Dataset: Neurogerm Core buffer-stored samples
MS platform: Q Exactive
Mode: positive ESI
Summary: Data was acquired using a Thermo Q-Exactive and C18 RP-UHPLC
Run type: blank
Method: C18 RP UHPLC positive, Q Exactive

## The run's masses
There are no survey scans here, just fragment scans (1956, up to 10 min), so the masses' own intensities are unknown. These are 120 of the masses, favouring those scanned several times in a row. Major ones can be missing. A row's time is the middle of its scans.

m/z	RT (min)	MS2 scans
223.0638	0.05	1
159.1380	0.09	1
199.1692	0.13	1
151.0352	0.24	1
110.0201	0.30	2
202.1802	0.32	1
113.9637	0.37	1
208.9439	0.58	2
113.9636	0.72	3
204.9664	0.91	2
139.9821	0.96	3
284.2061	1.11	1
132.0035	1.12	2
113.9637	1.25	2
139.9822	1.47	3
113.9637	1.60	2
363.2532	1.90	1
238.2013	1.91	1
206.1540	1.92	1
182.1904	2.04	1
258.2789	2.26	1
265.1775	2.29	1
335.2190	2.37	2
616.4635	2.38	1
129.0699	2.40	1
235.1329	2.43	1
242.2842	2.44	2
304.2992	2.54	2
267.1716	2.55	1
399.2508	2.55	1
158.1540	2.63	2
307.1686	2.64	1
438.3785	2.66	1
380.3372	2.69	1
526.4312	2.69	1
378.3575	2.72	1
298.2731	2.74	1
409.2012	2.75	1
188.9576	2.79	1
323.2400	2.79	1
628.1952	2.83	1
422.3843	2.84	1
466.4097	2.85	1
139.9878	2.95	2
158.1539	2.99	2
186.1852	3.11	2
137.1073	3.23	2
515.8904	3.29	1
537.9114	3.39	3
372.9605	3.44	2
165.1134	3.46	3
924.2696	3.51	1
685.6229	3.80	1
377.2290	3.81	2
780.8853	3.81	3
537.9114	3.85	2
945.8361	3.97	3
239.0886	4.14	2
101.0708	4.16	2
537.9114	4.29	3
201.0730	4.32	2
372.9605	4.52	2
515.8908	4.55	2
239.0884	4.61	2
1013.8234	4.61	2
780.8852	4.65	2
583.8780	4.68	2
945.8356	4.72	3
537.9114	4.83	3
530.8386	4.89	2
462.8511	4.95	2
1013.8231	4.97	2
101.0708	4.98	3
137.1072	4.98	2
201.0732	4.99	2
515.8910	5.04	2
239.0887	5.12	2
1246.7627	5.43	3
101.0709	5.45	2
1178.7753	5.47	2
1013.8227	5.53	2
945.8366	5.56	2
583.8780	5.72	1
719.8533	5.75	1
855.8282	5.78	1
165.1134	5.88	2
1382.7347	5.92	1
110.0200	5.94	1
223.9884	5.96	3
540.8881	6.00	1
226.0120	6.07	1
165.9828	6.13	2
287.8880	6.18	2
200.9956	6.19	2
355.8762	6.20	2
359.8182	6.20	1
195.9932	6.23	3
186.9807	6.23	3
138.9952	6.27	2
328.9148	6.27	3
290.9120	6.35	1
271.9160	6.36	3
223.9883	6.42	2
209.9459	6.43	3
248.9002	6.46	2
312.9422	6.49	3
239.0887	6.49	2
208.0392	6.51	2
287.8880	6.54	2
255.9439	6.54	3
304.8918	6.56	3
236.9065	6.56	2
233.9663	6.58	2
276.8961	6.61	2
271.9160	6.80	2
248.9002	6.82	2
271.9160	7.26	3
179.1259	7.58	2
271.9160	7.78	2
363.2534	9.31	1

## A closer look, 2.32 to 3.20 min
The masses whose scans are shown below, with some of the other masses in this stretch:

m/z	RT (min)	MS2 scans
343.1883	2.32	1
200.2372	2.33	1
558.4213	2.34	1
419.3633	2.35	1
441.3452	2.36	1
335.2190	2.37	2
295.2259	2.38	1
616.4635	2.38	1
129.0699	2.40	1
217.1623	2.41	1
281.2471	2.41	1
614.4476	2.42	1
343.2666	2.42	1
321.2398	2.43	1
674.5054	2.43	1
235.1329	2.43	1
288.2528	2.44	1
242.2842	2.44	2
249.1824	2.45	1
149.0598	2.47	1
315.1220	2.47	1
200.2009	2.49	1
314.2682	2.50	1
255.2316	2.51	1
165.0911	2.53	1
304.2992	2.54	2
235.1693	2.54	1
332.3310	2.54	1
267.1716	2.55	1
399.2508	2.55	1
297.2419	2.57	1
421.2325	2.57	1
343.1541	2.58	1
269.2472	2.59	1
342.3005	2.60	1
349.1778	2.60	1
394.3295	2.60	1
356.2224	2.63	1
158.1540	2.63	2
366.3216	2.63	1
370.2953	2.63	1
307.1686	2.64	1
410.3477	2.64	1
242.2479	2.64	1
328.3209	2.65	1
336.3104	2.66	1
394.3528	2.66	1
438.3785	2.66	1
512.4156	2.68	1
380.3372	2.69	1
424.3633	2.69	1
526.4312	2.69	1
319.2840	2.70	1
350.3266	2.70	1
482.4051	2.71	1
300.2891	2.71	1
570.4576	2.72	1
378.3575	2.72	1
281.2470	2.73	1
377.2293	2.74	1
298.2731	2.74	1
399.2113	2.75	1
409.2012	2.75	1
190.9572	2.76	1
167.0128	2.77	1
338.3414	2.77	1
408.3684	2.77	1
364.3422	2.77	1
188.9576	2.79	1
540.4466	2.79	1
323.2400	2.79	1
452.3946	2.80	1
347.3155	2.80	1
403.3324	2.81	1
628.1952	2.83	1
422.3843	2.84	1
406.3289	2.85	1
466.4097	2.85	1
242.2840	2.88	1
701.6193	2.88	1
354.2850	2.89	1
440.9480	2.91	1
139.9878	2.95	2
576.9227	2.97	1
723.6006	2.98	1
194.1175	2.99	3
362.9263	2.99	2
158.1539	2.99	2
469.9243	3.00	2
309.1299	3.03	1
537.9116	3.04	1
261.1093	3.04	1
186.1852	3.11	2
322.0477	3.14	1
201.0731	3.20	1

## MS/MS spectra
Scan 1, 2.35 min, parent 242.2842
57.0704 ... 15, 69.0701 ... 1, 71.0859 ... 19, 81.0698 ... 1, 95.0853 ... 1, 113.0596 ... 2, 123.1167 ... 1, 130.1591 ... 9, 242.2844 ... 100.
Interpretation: The ion is C16H36N+. Class: Organonitrogen compounds.
Assigned peaks:
- m/z 242.2844 C16H36N+ (precursor)
- m/z 130.1591 C8H20N+
- m/z 71.0859 C5H11+
- m/z 69.0701 C5H9+
- m/z 57.0704 C4H9+

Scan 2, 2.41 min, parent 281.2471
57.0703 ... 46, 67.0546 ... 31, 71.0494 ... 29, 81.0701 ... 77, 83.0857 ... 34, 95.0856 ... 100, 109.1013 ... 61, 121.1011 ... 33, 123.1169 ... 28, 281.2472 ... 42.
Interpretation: The ion is C18H33O2+.
Assigned peaks:
- m/z 281.2472 C18H33O2+ (precursor)
- m/z 123.1169 C9H15+
- m/z 121.1011 C9H13+
- m/z 109.1013 C8H13+
- m/z 95.0856 C7H11+
- m/z 83.0857 C6H11+
- m/z 81.0701 C6H9+
- m/z 71.0494 C4H7O+
- m/z 67.0546 C5H7+
- m/z 57.0703 C4H9+

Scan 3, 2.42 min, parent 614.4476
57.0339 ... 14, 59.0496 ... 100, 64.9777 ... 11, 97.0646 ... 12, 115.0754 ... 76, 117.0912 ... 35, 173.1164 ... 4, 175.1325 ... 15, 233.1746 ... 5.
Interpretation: Likely formula C30H60O11 ([M+NH4]+, ion C30H64NO11+). Class: Organooxygen compounds.
Assigned peaks:
- m/z 233.1746 C12H25O4+
- m/z 175.1325 C9H19O3+
- m/z 117.0912 C6H13O2+
- m/z 115.0754 C6H11O2+
- m/z 97.0646 C6H9O+
- m/z 59.0496 C3H7O+
- m/z 57.0339 C3H5O+
Chance of each structure for C30H60O11 [M+NH4]+:
- CC(O)COC(C)COC(C)COC(C)COC(C)COC(C)COC(C)COC(C)COC(C)COCC1CO1 (in silico), p=0.16
- CC(CO)OCC(C)OCC(C)OCC(C)OCC(C)OCC(C)OCC(C)OCC(C)OCC(C)OCC1CO1 (in silico), p=0.06
- none of these, p=0.78

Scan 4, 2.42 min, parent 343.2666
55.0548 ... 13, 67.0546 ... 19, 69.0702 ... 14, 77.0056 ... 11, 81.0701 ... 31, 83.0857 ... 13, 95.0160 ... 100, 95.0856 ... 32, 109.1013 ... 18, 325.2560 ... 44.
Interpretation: Tentative composition C20H39O2S+.
Assigned peaks:
- m/z 325.2560 C20H37OS+ (loss of H2O)
- m/z 109.1013 C8H13+
- m/z 95.0856 C7H11+
- m/z 95.0160 C2H7O2S+
- m/z 83.0857 C6H11+
- m/z 81.0701 C6H9+
- m/z 77.0056 C2H5OS+
- m/z 69.0702 C5H9+
- m/z 67.0546 C5H7+
- m/z 55.0548 C4H7+

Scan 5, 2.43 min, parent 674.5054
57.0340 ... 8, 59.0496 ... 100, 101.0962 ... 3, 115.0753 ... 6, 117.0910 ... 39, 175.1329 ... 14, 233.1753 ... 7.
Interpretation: [M+NH4]+ of C33H68O12: PPG (11), CC(O)COC(C)COC(C)COC(C)COC(C)COC(C)COC(C)COC(C)COC(C)COC(C)COC(C)CO. Class: Organooxygen compounds.
Assigned peaks:
- m/z 233.1753 C12H25O4+
- m/z 175.1329 C9H19O3+
- m/z 117.0910 C6H13O2+
- m/z 115.0753 C6H11O2+
- m/z 59.0496 C3H7O+
- m/z 57.0340 C3H5O+
Chance of each structure for C33H68O12 [M+NH4]+:
- PPG (11), CC(O)COC(C)COC(C)COC(C)COC(C)COC(C)COC(C)COC(C)COC(C)COC(C)COC(C)CO, p=0.94
- none of these, p=0.06

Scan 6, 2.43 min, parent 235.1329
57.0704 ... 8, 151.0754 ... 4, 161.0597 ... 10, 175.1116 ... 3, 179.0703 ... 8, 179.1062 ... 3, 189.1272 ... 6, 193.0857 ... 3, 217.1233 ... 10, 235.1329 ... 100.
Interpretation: The ion is C14H19O3+.
Assigned peaks:
- m/z 235.1329 C14H19O3+ (precursor)
- m/z 217.1233 C14H17O2+ (loss of H2O)
- m/z 193.0857 C11H13O3+ (loss of C3H6)
- m/z 189.1272 C13H17O+ (loss of CH2O2)
- m/z 179.1062 C11H15O2+ (loss of C3H4O)
- m/z 179.0703 C10H11O3+ (loss of C4H8)
- m/z 175.1116 C12H15O+ (loss of C2H4O2)
- m/z 161.0597 C10H9O2+ (loss of C4H10O)
- m/z 151.0754 C9H11O2+ (loss of C5H8O)
- m/z 57.0704 C4H9+

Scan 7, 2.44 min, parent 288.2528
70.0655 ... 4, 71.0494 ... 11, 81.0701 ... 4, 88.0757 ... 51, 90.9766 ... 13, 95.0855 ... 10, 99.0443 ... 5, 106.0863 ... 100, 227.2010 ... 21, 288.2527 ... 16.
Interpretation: [M+H]+, C16H33NO3, CCCCCCCCCCCC(=O)N(CCO)CCO, Lauryl diethanolamide [level 2] The spectrum does not place double bonds or branches.
Assigned peaks:
- m/z 288.2527 C16H34NO3+ (precursor)
- m/z 227.2010 C14H27O2+ (loss of C2H7NO)
- m/z 106.0863 C4H12NO2+
- m/z 95.0855 C7H11+
- m/z 88.0757 C4H10NO+
- m/z 81.0701 C6H9+
- m/z 70.0655 C4H8N+

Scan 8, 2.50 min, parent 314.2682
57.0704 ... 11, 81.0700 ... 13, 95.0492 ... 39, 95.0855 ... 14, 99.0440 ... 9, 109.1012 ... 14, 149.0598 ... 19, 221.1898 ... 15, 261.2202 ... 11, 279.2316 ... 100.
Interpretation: Likely formula C18H32O3 ([M+NH4]+, ion C18H36NO3+).
Assigned peaks:
- m/z 279.2316 C18H31O2+ (loss of H2O + NH3)
- m/z 261.2202 C18H29O+ (loss of 2 H2O + NH3)
- m/z 221.1898 C15H25O+
- m/z 109.1012 C8H13+
- m/z 99.0440 C5H7O2+
- m/z 95.0855 C7H11+
- m/z 95.0492 C6H7O+
- m/z 81.0700 C6H9+
- m/z 57.0704 C4H9+

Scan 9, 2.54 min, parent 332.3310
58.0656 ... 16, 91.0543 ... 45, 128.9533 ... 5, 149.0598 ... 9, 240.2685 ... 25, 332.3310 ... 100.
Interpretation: Benzyl-dimethyl-tetradecylammonium, CCCCCCCCCCCCCC[N+](C)(C)Cc1ccccc1 or a close isomer (C23H42N, [M]+). Class: Benzene and substituted derivatives.
Assigned peaks:
- m/z 332.3310 C23H42N+ (precursor)
- m/z 240.2685 C16H34N+ (loss of C7H8)
- m/z 91.0543 C7H7+
- m/z 58.0656 C3H8N+

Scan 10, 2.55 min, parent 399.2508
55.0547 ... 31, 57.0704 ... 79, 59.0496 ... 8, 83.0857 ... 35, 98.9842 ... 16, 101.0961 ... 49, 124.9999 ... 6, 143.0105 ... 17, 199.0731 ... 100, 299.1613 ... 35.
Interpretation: The ion is C18H40O7P+.
Assigned peaks:
- m/z 299.1613 C12H28O6P+
- m/z 199.0731 C6H16O5P+
- m/z 143.0105 C2H8O5P+
- m/z 124.9999 C2H6O4P+
- m/z 101.0961 C6H13O+
- m/z 98.9842 H4O4P+
- m/z 83.0857 C6H11+
- m/z 59.0496 C3H7O+
- m/z 57.0704 C4H9+
- m/z 55.0547 C4H7+

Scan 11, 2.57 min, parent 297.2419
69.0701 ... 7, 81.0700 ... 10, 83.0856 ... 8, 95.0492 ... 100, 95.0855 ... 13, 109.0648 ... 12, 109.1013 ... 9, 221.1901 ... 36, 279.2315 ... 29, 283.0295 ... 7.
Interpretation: Comes out with scan 8, and together they fit one molecule, C18H32O3, as [M+NH4]+ there and [M+H]+ here. The ion is then C18H33O3+.
Assigned peaks:
- m/z 279.2315 C18H31O2+ (loss of H2O)
- m/z 221.1901 C15H25O+ (loss of C3H8O2)
- m/z 109.1013 C8H13+
- m/z 109.0648 C7H9O+
- m/z 95.0855 C7H11+
- m/z 95.0492 C6H7O+
- m/z 83.0856 C6H11+
- m/z 81.0700 C6H9+
- m/z 69.0701 C5H9+

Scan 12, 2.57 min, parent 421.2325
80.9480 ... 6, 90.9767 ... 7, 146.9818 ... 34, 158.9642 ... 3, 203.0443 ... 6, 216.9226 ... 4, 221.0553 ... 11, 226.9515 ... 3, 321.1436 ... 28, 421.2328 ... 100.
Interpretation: Likely formula C18H39O7P ([M+Na]+, ion C18H39NaO7P+). Class: Organic phosphoric acids and derivatives.
Assigned peaks:
- m/z 421.2328 C18H39NaO7P+ (precursor)
- m/z 321.1436 C12H27NaO6P+
- m/z 221.0553 C6H15NaO5P+
- m/z 203.0443 C6H13NaO4P+
- m/z 146.9818 C2H5NaO4P+
Chance of each structure for C18H39O7P [M+Na]+:
- Tri(butoxyethyl)phosphate, CCCCOCCOP(=O)(OCCOCCCC)OCCOCCCC, p=0.17
- none of these, p=0.83

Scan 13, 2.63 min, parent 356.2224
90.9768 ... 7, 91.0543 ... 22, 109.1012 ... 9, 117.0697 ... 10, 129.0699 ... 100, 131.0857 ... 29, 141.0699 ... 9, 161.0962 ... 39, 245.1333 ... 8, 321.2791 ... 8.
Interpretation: Likely formula C22H26O3 ([M+NH4]+, ion C22H30NO3+).
Assigned peaks:
- m/z 245.1333 C19H17+
- m/z 161.0962 C11H13O+
- m/z 141.0699 C11H9+
- m/z 131.0857 C10H11+
- m/z 129.0699 C10H9+
- m/z 117.0697 C9H9+
- m/z 109.1012 C8H13+
- m/z 91.0543 C7H7+

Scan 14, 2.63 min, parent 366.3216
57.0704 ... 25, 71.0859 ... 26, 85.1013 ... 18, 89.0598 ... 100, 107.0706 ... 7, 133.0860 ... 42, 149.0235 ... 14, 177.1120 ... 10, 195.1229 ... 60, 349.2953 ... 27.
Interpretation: Likely formula C19H40O5 ([M+NH4]+, ion C19H44NO5+). Class: Organooxygen compounds.
Assigned peaks:
- m/z 349.2953 C19H41O5+ (loss of NH3)
- m/z 195.1229 C8H19O5+
- m/z 107.0706 C4H11O3+
- m/z 85.1013 C6H13+
- m/z 71.0859 C5H11+
- m/z 57.0704 C4H9+
Chance of each structure for C19H40O5 [M+NH4]+:
- 2-[2-[2-(2-undecoxyethoxy)ethoxy]ethoxy]ethanol, CCCCCCCCCCCOCCOCCOCCOCCO, p=0.49
- none of these, p=0.51

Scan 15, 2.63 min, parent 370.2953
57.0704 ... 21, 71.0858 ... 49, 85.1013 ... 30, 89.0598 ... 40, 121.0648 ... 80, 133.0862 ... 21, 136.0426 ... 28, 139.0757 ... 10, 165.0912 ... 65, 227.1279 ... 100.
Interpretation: Likely formula C21H36O4 ([M+NH4]+, ion C21H40NO4+). Class: Phenol ethers.
Assigned peaks:
- m/z 227.1279 C12H19O4+
- m/z 165.0912 C10H13O2+
- m/z 139.0757 C8H11O2+
- m/z 121.0648 C8H9O+
- m/z 85.1013 C6H13+
- m/z 71.0858 C5H11+
- m/z 57.0704 C4H9+
Chance of each structure for C21H36O4 [M+NH4]+:
- CCCCCCC(C)(C)c1ccc(OCCOCCOCCO)cc1, p=0.29
- none of these, p=0.71

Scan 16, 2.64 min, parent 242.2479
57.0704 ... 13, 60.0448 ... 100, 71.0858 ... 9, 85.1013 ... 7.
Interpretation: Likely formula C15H31NO ([M+H]+, ion C15H32NO+).
Assigned peaks:
- m/z 85.1013 C6H13+
- m/z 71.0858 C5H11+
- m/z 60.0448 C2H6NO+
- m/z 57.0704 C4H9+
Chance of each structure for C15H31NO [M+H]+:
- N-tridecan-2-ylacetamide, CCCCCCCCCCCC(C)NC(C)=O, p=0.07
- N-tridecylacetamide, CCCCCCCCCCCCCNC(C)=O, p=0.07
- 6-Acetamidotridecane, CCCCCCCC(CCCCC)NC(C)=O, p=0.05
- none of these, p=0.81

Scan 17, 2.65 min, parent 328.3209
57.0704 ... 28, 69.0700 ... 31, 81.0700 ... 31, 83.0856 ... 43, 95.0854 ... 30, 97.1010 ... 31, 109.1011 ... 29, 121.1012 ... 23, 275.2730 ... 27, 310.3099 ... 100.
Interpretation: The ion is C20H42NO2+.
Assigned peaks:
- m/z 310.3099 C20H40NO+ (loss of H2O)
- m/z 275.2730 C20H35+ (loss of 2 H2O + NH3)
- m/z 121.1012 C9H13+
- m/z 109.1011 C8H13+
- m/z 97.1010 C7H13+
- m/z 95.0854 C7H11+
- m/z 83.0856 C6H11+
- m/z 81.0700 C6H9+
- m/z 69.0700 C5H9+
- m/z 57.0704 C4H9+

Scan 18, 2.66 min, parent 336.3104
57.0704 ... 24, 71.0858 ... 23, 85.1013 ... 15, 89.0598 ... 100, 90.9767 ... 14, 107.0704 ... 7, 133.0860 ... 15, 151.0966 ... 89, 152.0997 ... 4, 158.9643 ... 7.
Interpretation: Triethylene Glycol Monododecyl Ether, CCCCCCCCCCCCOCCOCCOCCO or a close isomer (C18H38O4, [M+NH4]+). Class: Organooxygen compounds.
Assigned peaks:
- m/z 151.0966 C6H15O4+
- m/z 107.0704 C4H11O3+
- m/z 85.1013 C6H13+
- m/z 71.0858 C5H11+
- m/z 57.0704 C4H9+
Chance of each structure for C18H38O4 [M+NH4]+:
- Triethylene Glycol Monododecyl Ether, CCCCCCCCCCCCOCCOCCOCCO, p=0.38
- 2-[2-(2-dodecan-2-yloxyethoxy)ethoxy]ethanol, CCCCCCCCCCC(C)OCCOCCOCCO, p=0.05
- 2-[2-(2-dodecan-3-yloxyethoxy)ethoxy]ethanol, CCCCCCCCCC(CC)OCCOCCOCCO, p=0.04
- none of these, p=0.53

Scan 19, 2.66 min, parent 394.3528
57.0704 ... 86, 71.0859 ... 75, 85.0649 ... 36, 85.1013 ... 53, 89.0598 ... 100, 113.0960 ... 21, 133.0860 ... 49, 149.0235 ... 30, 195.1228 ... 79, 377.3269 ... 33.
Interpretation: Likely formula C21H44O5 ([M+NH4]+, ion C21H48NO5+). Class: Organooxygen compounds.
Assigned peaks:
- m/z 377.3269 C21H45O5+ (loss of NH3)
- m/z 195.1228 C8H19O5+
- m/z 113.0960 C7H13O+
- m/z 85.1013 C6H13+
- m/z 85.0649 C5H9O+
- m/z 71.0859 C5H11+
- m/z 57.0704 C4H9+

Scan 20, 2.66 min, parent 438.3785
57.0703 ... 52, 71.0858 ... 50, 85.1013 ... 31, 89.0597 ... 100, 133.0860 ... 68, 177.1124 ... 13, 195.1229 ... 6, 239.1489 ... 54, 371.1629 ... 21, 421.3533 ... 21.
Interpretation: Likely formula C23H48O6 ([M+NH4]+, ion C23H52NO6+).
Assigned peaks:
- m/z 421.3533 C23H49O6+ (loss of NH3)
- m/z 239.1489 C10H23O6+
- m/z 195.1229 C8H19O5+
- m/z 85.1013 C6H13+
- m/z 71.0858 C5H11+
- m/z 57.0703 C4H9+

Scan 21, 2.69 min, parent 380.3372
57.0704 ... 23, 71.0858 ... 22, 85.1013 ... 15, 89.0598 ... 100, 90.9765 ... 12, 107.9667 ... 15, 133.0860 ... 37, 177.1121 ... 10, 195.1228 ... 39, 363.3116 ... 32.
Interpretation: 3,6,9,12-Tetraoxatetracosan-1-ol, CCCCCCCCCCCCOCCOCCOCCOCCO or a close isomer (C20H42O5, [M+NH4]+). Class: Organooxygen compounds.
Assigned peaks:
- m/z 363.3116 C20H43O5+ (loss of NH3)
- m/z 195.1228 C8H19O5+
- m/z 85.1013 C6H13+
- m/z 71.0858 C5H11+
- m/z 57.0704 C4H9+
Chance of each structure for C20H42O5 [M+NH4]+:
- 3,6,9,12-Tetraoxatetracosan-1-ol, CCCCCCCCCCCCOCCOCCOCCOCCO, p=0.42
- none of these, p=0.58

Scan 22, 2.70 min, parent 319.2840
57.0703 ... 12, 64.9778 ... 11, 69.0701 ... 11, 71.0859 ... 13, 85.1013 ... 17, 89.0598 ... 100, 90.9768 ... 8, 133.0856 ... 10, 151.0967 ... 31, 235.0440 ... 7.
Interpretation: Appears at about the same time as scan 18, and the two masses fit one molecule, C18H38O4, as [M+NH4]+ there and [M+H]+ here. Formula C18H38O4, ion [M+H]+. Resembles Triethylene Glycol Monododecyl Ether (C(COCCOCCCCCCCCCCCC)OCCO) but not peak for peak; possibly an isomer. Chain, branch and double-bond positions are not determined.
Assigned peaks:
- m/z 151.0967 C6H15O4+
- m/z 85.1013 C6H13+
- m/z 71.0859 C5H11+
- m/z 57.0703 C4H9+

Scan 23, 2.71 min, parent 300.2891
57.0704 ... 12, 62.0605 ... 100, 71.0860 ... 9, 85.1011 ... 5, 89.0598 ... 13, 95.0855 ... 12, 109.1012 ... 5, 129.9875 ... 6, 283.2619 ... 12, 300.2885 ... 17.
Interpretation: Putatively Palmitoylethanolamide (C18H37NO2, [M+H]+): C(CCCCCCCC)CCCCCCC(=O)NCCO The spectrum does not place double bonds or branches.
Assigned peaks:
- m/z 300.2885 C18H38NO2+ (precursor)
- m/z 283.2619 C18H35O2+ (loss of NH3)
- m/z 109.1012 C8H13+
- m/z 95.0855 C7H11+
- m/z 85.1011 C6H13+
- m/z 71.0860 C5H11+
- m/z 62.0605 C2H8NO+
- m/z 57.0704 C4H9+

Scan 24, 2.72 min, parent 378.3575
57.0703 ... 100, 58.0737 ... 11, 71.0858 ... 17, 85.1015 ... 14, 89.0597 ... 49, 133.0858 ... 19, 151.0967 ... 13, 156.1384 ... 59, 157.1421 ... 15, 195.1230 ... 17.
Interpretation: The ion is C21H48NO4+. Class: Organooxygen compounds.
Assigned peaks:
- m/z 156.1384 C9H18NO+
- m/z 151.0967 C6H15O4+
- m/z 85.1015 C6H13+
- m/z 71.0858 C5H11+
- m/z 57.0703 C4H9+

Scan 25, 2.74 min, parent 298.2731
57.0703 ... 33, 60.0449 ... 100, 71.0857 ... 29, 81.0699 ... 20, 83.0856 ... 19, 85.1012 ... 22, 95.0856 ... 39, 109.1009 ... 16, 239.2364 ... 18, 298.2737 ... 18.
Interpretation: The ion is C18H36NO2+.
Assigned peaks:
- m/z 298.2737 C18H36NO2+ (precursor)
- m/z 239.2364 C16H31O+ (loss of C2H5NO)
- m/z 109.1009 C8H13+
- m/z 95.0856 C7H11+
- m/z 85.1012 C6H13+
- m/z 83.0856 C6H11+
- m/z 81.0699 C6H9+
- m/z 71.0857 C5H11+
- m/z 60.0449 C2H6NO+
- m/z 57.0703 C4H9+
Chance of each structure for C18H35NO2 [M+H]+:
- N-(2-oxoethyl)hexadecanamide, CCCCCCCCCCCCCCCC(=O)NCC=O, p=0.14
- none of these, p=0.86

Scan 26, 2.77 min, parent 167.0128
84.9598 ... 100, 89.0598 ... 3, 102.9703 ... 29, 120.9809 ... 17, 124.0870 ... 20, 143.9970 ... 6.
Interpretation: Reads as calcium adduct ion (CaC5H7N2O2+).

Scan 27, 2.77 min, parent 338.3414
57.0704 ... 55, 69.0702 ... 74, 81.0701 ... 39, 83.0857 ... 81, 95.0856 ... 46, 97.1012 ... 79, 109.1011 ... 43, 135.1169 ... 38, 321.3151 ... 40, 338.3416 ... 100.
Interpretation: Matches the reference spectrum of FA 22:1 amide: C22H43NO, ion [M+H]+. Double-bond position and branching are not determined. Class: fatty acid amide.
Assigned peaks:
- m/z 338.3416 C22H44NO+ (precursor)
- m/z 321.3151 C22H41O+ (loss of NH3)
- m/z 135.1169 C10H15+
- m/z 109.1011 C8H13+
- m/z 97.1012 C7H13+
- m/z 95.0856 C7H11+
- m/z 83.0857 C6H11+
- m/z 81.0701 C6H9+
- m/z 69.0702 C5H9+
- m/z 57.0704 C4H9+

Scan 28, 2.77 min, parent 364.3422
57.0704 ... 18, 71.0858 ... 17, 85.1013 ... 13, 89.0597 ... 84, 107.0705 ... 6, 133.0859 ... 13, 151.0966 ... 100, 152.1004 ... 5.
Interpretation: Tentatively 2-[2-(2-tetradecoxyethoxy)ethoxy]ethanol, CCCCCCCCCCCCCCOCCOCCOCCO or a related isomer (C20H42O4, [M+NH4]+). Class: Organooxygen compounds.
Assigned peaks:
- m/z 151.0966 C6H15O4+
- m/z 107.0705 C4H11O3+
- m/z 85.1013 C6H13+
- m/z 71.0858 C5H11+
- m/z 57.0704 C4H9+

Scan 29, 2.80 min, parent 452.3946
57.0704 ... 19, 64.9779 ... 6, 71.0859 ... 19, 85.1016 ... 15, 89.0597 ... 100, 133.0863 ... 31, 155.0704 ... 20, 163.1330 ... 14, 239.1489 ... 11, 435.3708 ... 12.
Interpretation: Tentatively CCCCCCCCCCCCCCOCCOCCOCCOCCOCCO or a related isomer (C24H50O6, [M+NH4]+). Class: Organooxygen compounds.
Assigned peaks:
- m/z 435.3708 C24H51O6+ (loss of NH3)
- m/z 239.1489 C10H23O6+
- m/z 163.1330 C8H19O3+
- m/z 155.0704 C8H11O3+
- m/z 85.1016 C6H13+
- m/z 71.0859 C5H11+
- m/z 57.0704 C4H9+
Chance of each structure for C24H50O6 [M+NH4]+:
- CCCCCCCCCCCCCCOCCOCCOCCOCCOCCO, p=0.41
- none of these, p=0.59

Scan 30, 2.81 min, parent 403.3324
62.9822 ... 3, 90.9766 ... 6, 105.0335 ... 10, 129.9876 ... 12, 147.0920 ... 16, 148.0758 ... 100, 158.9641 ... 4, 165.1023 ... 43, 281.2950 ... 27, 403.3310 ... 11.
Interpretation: Likely formula C25H42N2O2 ([M+H]+, ion C25H43N2O2+). Class: Benzene and substituted derivatives.
Assigned peaks:
- m/z 403.3310 C25H43N2O2+ (precursor)
- m/z 281.2950 C18H37N2+
- m/z 165.1023 C9H13N2O+
- m/z 148.0758 C9H10NO+
- m/z 147.0920 C9H11N2+
- m/z 105.0335 C7H5O+

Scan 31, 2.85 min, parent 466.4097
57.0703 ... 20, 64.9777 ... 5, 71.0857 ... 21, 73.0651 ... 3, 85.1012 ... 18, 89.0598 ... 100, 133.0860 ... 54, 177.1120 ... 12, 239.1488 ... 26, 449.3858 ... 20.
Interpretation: Likely formula C25H52O6 ([M+NH4]+, ion C25H56NO6+).
Assigned peaks:
- m/z 449.3858 C25H53O6+ (loss of NH3)
- m/z 239.1488 C10H23O6+
- m/z 85.1012 C6H13+
- m/z 71.0857 C5H11+
- m/z 57.0703 C4H9+

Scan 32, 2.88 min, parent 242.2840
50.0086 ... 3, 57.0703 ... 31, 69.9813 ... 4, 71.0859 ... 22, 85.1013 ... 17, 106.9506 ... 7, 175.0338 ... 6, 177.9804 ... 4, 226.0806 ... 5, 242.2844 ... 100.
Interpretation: The ion is C16H36N+.
Assigned peaks:
- m/z 242.2844 C16H36N+ (precursor)
- m/z 85.1013 C6H13+
- m/z 71.0859 C5H11+
- m/z 57.0703 C4H9+

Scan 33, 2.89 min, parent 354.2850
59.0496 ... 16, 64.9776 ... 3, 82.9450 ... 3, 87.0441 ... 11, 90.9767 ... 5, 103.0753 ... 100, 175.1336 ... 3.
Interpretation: Likely formula C17H36O6 ([M+NH4]+, ion C17H40NO6+). Class: Organooxygen compounds.
Assigned peaks:
- m/z 103.0753 C5H11O2+
- m/z 87.0441 C4H7O2+
- m/z 59.0496 C3H7O+
Chance of each structure for C17H36O6 [M+NH4]+:
- CCCCOCCOCCOCOCCOCCOCCCC, p=0.24
- none of these, p=0.76

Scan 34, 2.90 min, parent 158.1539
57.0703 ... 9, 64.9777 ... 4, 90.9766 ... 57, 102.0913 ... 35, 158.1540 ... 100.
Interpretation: Likely formula C9H19NO ([M+H]+, ion C9H20NO+).

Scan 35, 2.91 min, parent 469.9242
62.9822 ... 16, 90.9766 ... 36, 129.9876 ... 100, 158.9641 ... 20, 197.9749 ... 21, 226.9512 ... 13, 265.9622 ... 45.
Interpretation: Likely inorganic or metal-containing ion.

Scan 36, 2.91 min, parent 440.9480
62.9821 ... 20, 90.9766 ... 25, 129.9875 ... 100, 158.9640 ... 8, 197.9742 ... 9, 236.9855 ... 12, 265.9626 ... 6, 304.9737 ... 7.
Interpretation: Likely inorganic or metal-containing ion.

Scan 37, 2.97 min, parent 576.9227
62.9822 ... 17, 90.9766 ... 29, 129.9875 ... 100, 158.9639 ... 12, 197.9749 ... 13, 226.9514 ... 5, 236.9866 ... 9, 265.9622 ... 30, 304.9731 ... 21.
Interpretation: Likely inorganic or metal-containing ion.

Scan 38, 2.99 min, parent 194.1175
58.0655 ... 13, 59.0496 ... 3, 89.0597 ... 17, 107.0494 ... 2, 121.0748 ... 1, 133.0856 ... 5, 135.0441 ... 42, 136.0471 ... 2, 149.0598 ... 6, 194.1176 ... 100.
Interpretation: The ion is C11H16NO2+.
Assigned peaks:
- m/z 194.1176 C11H16NO2+ (precursor)
- m/z 149.0598 C9H9O2+ (loss of C2H7N)
- m/z 135.0441 C8H7O2+ (loss of C3H9N)
- m/z 59.0496 C3H7O+
- m/z 58.0655 C3H8N+
Chance of each structure for C11H16NO2 [M]+:
- (4-carboxyphenyl)methyl-trimethylazanium, C[N+](C)(C)Cc1ccc(C(=O)O)cc1, p=0.38
- none of these, p=0.62

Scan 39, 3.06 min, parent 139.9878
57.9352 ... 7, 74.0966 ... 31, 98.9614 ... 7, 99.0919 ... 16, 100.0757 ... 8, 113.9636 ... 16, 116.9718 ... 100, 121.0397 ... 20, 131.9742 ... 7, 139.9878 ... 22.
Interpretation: Reads as nickel adduct ion (NiC4H6N2+).

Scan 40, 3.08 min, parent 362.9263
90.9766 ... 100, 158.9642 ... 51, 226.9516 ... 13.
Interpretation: Likely salt cluster ion.

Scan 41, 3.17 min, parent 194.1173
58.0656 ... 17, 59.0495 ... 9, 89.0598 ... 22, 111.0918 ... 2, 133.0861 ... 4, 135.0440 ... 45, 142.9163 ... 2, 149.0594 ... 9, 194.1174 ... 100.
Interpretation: The ion is C11H16NO2+.
Assigned peaks:
- m/z 194.1174 C11H16NO2+ (precursor)
- m/z 149.0594 C9H9O2+ (loss of C2H7N)
- m/z 135.0440 C8H7O2+ (loss of C3H9N)
- m/z 59.0495 C3H7O+
- m/z 58.0656 C3H8N+
Chance of each structure for C11H16NO2 [M]+:
- (4-carboxyphenyl)methyl-trimethylazanium, C[N+](C)(C)Cc1ccc(C(=O)O)cc1, p=0.38
- none of these, p=0.62

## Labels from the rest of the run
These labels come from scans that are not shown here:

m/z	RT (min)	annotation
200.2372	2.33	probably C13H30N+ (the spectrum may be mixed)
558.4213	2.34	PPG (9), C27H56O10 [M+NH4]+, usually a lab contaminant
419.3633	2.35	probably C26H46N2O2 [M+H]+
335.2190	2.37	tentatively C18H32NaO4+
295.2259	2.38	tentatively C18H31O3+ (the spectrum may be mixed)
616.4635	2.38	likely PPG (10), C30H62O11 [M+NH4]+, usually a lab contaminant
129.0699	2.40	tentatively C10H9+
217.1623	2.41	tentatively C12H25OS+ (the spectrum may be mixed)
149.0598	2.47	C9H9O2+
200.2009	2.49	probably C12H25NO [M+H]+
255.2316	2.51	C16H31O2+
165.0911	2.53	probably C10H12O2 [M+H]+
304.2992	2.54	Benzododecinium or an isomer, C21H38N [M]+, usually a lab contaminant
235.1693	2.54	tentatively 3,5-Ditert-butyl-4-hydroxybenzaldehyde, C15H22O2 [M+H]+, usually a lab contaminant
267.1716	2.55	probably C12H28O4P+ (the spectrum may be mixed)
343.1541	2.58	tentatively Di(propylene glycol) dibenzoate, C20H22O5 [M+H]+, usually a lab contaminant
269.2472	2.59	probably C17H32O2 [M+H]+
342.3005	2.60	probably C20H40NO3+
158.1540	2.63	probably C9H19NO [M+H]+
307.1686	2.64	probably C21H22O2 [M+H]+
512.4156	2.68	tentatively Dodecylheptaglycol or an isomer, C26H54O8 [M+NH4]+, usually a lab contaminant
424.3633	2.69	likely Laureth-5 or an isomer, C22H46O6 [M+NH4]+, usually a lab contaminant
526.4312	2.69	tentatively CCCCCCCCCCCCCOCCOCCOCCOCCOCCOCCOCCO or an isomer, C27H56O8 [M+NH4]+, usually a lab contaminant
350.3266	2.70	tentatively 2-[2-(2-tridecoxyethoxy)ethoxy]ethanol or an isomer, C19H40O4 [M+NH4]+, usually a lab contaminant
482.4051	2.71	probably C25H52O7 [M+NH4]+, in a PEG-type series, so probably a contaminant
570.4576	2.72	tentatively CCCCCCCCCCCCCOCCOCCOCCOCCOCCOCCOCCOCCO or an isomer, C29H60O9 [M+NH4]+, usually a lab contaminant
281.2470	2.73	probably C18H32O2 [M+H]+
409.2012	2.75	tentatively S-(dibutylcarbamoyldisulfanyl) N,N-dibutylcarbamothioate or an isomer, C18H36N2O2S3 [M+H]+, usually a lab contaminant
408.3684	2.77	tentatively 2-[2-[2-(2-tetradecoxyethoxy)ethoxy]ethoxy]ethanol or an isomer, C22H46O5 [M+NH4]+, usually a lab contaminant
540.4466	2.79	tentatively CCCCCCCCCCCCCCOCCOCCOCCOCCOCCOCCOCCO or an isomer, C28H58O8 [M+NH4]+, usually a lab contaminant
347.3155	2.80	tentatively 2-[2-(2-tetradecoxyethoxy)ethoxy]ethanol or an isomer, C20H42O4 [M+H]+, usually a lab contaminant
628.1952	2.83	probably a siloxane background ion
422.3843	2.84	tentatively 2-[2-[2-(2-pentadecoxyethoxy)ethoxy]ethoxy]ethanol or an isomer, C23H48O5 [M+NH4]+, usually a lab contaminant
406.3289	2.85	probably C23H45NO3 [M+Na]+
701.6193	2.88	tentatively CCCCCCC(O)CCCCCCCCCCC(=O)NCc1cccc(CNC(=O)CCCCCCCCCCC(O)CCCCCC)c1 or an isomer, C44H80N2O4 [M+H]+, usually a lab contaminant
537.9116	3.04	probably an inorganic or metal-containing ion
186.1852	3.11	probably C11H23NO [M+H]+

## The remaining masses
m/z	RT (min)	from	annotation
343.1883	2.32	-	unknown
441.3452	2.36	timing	probably [M+Na]+ of the molecule that gives 419.3633 (C26H46N2O2)
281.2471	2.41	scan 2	C18H33O2+
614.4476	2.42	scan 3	probably C30H60O11 [M+NH4]+
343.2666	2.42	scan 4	tentatively C20H39O2S+
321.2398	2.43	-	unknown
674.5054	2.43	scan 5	PPG (11), C33H68O12 [M+NH4]+, usually a lab contaminant
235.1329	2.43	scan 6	C14H19O3+
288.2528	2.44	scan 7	putatively Lauryl diethanolamide or an isomer, C16H33NO3 [M+H]+, usually a lab contaminant
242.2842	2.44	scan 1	C16H36N+
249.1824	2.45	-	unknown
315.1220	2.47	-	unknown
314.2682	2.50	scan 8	probably C18H32O3 [M+NH4]+
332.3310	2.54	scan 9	Benzyl-dimethyl-tetradecylammonium or an isomer, C23H42N [M]+, usually a lab contaminant
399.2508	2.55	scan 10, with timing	probably [M+H]+ of the molecule that gives 421.2325 (C18H39O7P)
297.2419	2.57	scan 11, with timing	probably [M+H]+ of the molecule that gives 314.2682 (C18H32O3)
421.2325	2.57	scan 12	probably C18H39O7P [M+Na]+
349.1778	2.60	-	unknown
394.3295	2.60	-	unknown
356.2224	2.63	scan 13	probably C22H26O3 [M+NH4]+
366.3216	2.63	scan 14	probably C19H40O5 [M+NH4]+
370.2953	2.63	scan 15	probably C21H36O4 [M+NH4]+
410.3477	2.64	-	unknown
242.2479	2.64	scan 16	probably C15H31NO [M+H]+
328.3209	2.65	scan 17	C20H42NO2+
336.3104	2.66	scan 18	Triethylene Glycol Monododecyl Ether or an isomer, C18H38O4 [M+NH4]+, usually a lab contaminant
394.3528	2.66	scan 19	probably C21H44O5 [M+NH4]+, in a PEG-type series, so probably a contaminant
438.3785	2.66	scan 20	probably C23H48O6 [M+NH4]+, in a PEG-type series, so probably a contaminant
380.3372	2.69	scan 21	3,6,9,12-Tetraoxatetracosan-1-ol or an isomer, C20H42O5 [M+NH4]+, usually a lab contaminant
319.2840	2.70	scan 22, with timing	probably [M+H]+ of the molecule that gives 336.3104 (Triethylene Glycol Monododecyl Ether or an isomer), usually a lab contaminant
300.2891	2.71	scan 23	putatively Palmitoylethanolamide or an isomer, C18H37NO2 [M+H]+
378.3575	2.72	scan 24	C21H48NO4+
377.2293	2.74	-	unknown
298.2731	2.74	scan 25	C18H36NO2+
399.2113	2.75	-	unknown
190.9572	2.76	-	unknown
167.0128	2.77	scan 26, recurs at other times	probably a calcium adduct ion (perhaps background, or a peak's tail)
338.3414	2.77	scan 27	putatively FA 22:1 amide, C22H43NO [M+H]+, usually a lab contaminant
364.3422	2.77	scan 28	tentatively 2-[2-(2-tetradecoxyethoxy)ethoxy]ethanol or an isomer, C20H42O4 [M+NH4]+, usually a lab contaminant
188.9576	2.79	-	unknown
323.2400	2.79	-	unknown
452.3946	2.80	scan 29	tentatively CCCCCCCCCCCCCCOCCOCCOCCOCCOCCO or an isomer, C24H50O6 [M+NH4]+, usually a lab contaminant
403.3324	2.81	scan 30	probably C25H42N2O2 [M+H]+
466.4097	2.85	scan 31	probably C25H52O6 [M+NH4]+
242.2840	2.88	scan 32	C16H36N+
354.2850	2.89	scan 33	probably C17H36O6 [M+NH4]+
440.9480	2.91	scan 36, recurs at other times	probably an inorganic or metal-containing ion (perhaps background, or a peak's tail)
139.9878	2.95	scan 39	probably a nickel adduct ion
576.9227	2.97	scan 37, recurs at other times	probably an inorganic or metal-containing ion (perhaps background, or a peak's tail)
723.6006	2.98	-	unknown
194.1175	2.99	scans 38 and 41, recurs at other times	C11H16NO2+ (perhaps background, or a peak's tail)
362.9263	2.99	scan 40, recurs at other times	probably a salt cluster ion (perhaps background, or a peak's tail)
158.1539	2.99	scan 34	probably C9H19NO [M+H]+
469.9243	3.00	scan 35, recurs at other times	probably an inorganic or metal-containing ion (perhaps background, or a peak's tail)
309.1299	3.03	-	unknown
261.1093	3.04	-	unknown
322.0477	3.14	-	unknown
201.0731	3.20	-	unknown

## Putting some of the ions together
- At 2.35 min, 2 masses probably come from one molecule, C26H46N2O2: 419.3633 [M+H]+ and 441.3452 [M+Na]+.
- At 2.50 min, 2 masses probably come from one molecule, C18H32O3: 314.2682 [M+NH4]+ and 297.2419 [M+H]+.
- At 2.57 min, 2 masses probably come from one molecule, C18H39O7P: 421.2325 [M+Na]+ and 399.2508 [M+H]+.
- At 2.66 min, 2 masses probably come from one molecule, Triethylene Glycol Monododecyl Ether or an isomer (C18H38O4), usually a lab contaminant: 336.3104 [M+NH4]+ and 319.2840 [M+H]+.